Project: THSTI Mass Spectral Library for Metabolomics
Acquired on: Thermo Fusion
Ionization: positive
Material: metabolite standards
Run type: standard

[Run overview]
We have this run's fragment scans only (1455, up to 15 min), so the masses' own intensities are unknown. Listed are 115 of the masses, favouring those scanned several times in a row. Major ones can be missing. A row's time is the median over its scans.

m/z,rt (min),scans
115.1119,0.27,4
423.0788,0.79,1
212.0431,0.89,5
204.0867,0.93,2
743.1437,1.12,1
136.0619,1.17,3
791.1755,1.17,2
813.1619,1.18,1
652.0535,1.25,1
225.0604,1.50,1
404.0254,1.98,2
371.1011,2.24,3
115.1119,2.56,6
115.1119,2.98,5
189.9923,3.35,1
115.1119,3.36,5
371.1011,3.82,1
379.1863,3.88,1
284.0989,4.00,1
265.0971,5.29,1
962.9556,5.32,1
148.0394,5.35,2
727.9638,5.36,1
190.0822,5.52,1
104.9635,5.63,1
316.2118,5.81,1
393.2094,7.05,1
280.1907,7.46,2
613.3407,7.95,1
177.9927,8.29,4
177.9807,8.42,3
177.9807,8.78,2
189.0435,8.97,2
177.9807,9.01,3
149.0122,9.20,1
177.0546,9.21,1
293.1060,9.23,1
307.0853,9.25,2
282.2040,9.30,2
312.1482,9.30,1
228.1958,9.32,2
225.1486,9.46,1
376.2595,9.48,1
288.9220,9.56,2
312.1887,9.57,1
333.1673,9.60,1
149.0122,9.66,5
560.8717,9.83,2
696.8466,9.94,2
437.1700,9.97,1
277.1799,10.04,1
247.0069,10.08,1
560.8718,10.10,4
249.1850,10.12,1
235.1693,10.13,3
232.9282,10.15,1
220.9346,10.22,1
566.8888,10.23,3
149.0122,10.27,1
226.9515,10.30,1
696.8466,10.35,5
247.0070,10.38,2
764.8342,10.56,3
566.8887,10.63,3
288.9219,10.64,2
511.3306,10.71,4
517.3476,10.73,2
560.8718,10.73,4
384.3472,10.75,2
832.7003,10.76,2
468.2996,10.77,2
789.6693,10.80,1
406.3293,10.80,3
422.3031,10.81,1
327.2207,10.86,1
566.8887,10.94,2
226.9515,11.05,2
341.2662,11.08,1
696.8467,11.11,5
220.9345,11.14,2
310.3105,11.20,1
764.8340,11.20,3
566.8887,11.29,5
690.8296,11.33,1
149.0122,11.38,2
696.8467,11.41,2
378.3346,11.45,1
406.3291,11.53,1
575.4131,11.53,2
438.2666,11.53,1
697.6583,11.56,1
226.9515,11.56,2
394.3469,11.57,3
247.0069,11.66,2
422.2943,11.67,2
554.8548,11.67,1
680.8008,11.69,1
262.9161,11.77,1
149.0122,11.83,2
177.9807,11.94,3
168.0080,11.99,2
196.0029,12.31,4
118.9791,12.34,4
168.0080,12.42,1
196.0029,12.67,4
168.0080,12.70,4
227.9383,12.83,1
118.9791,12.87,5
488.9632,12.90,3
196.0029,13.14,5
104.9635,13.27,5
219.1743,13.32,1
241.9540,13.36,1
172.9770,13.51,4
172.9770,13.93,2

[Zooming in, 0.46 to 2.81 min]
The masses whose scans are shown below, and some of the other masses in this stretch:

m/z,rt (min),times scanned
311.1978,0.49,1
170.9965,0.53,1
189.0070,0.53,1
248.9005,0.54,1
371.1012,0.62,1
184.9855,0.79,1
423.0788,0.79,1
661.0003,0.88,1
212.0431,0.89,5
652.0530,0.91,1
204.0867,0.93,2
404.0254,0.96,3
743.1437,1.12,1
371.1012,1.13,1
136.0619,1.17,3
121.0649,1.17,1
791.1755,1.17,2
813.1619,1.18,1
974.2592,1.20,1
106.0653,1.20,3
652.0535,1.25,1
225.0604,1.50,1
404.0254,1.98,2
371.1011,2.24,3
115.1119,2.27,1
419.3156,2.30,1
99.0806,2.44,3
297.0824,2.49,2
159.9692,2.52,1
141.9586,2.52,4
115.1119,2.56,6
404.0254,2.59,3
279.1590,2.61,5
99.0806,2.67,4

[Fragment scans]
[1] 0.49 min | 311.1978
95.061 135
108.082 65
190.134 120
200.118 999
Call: By mass alone: 95.061 C5H7N2+. Candidate ion formulas, none certain: C17H23N6+ 0.16. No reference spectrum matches.

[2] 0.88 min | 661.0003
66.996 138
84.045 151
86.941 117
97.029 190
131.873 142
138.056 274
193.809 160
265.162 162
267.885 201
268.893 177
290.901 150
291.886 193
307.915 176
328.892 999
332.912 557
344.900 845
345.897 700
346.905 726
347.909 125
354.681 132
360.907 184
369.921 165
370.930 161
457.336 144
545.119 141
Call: Reads as inorganic or metal-containing ion.

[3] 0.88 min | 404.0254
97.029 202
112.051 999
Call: [M+H]+ of C9H15N3O11P2; best candidate, uncertain: Cytidine 5'-diphosphate, N=c1ccn(C2OC(COP(=O)(O)OP(=O)(O)O)C(O)C2O)c(O)n1.
Candidates for C9H15N3O11P2 [M+H]+, with the chance of each: Cytidine 5'-diphosphate, N=c1ccn(C2OC(COP(=O)(O)OP(=O)(O)O)C(O)C2O)c(O)n1 61%; Nc1nc(=O)ccn1C1OC(COP(=O)(O)OP(=O)(O)O)C(O)C1O 3%; something else 36%
Assigned peaks: 112.051 C4H6N3O+; 97.029 C5H5O2+

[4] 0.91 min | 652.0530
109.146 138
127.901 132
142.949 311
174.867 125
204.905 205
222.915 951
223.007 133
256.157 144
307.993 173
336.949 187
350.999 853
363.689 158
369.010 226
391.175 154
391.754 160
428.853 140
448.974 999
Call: Reads as inorganic or metal-containing ion.

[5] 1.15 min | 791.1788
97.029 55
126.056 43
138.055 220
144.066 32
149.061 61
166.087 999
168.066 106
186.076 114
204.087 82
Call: By mass alone: 168.066 C8H10NO3+, 166.087 C9H12NO2+, 138.055 C7H8NO2+. Formula: undetermined. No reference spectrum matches.

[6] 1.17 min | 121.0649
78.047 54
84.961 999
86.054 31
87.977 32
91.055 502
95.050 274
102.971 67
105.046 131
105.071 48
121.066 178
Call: The ion is C8H9O+. May be an in-source fragment. Some main peaks are unassigned, so the spectrum may be mixed.

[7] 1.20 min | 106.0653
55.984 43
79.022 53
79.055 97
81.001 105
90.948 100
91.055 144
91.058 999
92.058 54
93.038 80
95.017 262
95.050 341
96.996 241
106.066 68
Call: Ion formula probably C7H8N+. This scan alone may not settle the call. Some main peaks are unassigned, so the spectrum may be mixed.

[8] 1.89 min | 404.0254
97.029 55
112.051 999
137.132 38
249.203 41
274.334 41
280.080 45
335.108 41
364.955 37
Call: [M+H]+ of C9H15N3O11P2; best candidate, uncertain: Cytidine 5'-diphosphate, N=c1ccn(C2OC(COP(=O)(O)OP(=O)(O)O)C(O)C2O)c(O)n1.
Candidates for C9H15N3O11P2 [M+H]+, with the chance of each: Cytidine 5'-diphosphate, N=c1ccn(C2OC(COP(=O)(O)OP(=O)(O)O)C(O)C2O)c(O)n1 61%; something else 39%
Assigned peaks: 112.051 C4H6N3O+; 97.029 C5H5O2+

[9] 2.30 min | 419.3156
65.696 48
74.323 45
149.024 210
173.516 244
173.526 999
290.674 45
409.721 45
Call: The ion is C26H43O4+. This scan alone may not settle the call. Some main peaks are unassigned, so the spectrum may be mixed.

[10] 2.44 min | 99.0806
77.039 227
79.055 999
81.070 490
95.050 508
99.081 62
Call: Ion C6H11O+, likely [M+H]+ of C6H10O; structure open.

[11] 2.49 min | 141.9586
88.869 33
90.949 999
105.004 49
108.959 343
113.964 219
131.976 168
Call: Reads as inorganic or metal-containing ion.

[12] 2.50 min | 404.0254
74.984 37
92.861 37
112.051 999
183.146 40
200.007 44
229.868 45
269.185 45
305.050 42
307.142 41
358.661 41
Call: [M+H]+ of C9H15N3O11P2; best candidate, uncertain: Cytidine 5'-diphosphate, N=c1ccn(C2OC(COP(=O)(O)OP(=O)(O)O)C(O)C2O)c(O)n1.
Candidates for C9H15N3O11P2 [M+H]+, with the chance of each: Cytidine 5'-diphosphate, N=c1ccn(C2OC(COP(=O)(O)OP(=O)(O)O)C(O)C2O)c(O)n1 61%; Nc1ccn(C2OC(C(O)P(=O)(O)O)C(OP(=O)(O)O)C2O)c(=O)n1 4%; something else 35%
Assigned peaks: 112.051 C4H6N3O+

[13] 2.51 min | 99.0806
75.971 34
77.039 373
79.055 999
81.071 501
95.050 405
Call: Ion C6H11O+, likely [M+H]+ of C6H10O; structure open.

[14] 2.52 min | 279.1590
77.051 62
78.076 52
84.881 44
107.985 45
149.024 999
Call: Ion C16H23O4+, likely [M+H]+ of C16H22O4; structure open. Class: Benzene and substituted derivatives.
Assigned peaks: 149.024 C8H5O3+

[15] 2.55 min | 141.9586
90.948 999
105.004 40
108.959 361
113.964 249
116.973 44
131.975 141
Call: Reads as inorganic or metal-containing ion.

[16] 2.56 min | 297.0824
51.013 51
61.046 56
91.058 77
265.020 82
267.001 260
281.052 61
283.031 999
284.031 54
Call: Likely iron adduct ion: FeC10H25O4S+.

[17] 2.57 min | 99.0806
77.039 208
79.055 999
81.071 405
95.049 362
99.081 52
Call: Ion C6H11O+, likely [M+H]+ of C6H10O; structure open.

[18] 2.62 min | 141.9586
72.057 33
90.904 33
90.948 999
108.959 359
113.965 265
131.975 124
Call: Reads as inorganic or metal-containing ion.

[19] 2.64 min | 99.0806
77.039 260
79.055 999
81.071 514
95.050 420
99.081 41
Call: Ion C6H11O+, likely [M+H]+ of C6H10O; structure open.

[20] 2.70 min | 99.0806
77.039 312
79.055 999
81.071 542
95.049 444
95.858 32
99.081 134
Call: Ion C6H11O+, likely [M+H]+ of C6H10O; structure open.

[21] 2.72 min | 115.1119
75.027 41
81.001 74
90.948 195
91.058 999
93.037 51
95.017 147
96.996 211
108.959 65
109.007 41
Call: Ion formula probably C7H15O+. The call may need more than this one scan. Some main peaks are unassigned, so the spectrum may be mixed.

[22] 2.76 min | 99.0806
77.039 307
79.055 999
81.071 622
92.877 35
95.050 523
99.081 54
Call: Ion C6H11O+, likely [M+H]+ of C6H10O; structure open.

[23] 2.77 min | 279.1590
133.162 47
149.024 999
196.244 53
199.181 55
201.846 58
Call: Ion C16H23O4+, likely [M+H]+ of C16H22O4; structure open.
Assigned peaks: 149.024 C8H5O3+

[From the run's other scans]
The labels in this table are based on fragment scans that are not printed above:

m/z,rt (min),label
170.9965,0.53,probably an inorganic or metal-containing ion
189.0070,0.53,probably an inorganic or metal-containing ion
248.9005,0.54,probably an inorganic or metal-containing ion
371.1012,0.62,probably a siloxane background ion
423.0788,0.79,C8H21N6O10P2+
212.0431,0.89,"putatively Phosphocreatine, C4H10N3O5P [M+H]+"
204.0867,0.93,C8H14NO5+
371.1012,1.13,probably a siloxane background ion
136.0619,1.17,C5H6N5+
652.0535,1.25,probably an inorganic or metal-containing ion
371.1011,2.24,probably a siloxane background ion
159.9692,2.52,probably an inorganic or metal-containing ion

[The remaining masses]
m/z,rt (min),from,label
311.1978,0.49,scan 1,no label
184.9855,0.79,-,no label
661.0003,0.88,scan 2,probably an inorganic or metal-containing ion
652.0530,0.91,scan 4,probably an inorganic or metal-containing ion
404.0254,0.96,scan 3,"tentatively Cytidine 5'-diphosphate, C9H15N3O11P2 [M+H]+"
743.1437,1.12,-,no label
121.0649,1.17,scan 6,probably C8H9O+ (the spectrum may be mixed)
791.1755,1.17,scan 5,no label
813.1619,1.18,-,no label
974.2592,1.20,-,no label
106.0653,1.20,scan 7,tentatively C7H8N+ (the spectrum may be mixed)
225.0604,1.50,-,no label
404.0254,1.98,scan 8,"tentatively Cytidine 5'-diphosphate, C9H15N3O11P2 [M+H]+"
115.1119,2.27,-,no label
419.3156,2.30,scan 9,probably C26H43O4+ (the spectrum may be mixed)
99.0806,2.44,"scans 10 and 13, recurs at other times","probably C6H10O [M+H]+ (perhaps background, or a peak's tail)"
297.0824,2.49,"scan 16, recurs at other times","probably an iron adduct ion (perhaps background, or a peak's tail)"
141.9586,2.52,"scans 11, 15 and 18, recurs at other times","probably an inorganic or metal-containing ion (perhaps background, or a peak's tail)"
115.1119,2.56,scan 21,tentatively C7H15O+ (the spectrum may be mixed)
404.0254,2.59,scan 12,"tentatively Cytidine 5'-diphosphate, C9H15N3O11P2 [M+H]+"
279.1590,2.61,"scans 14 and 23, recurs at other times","probably C16H22O4 [M+H]+ (perhaps background, or a peak's tail)"
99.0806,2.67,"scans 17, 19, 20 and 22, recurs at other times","probably C6H10O [M+H]+ (perhaps background, or a peak's tail)"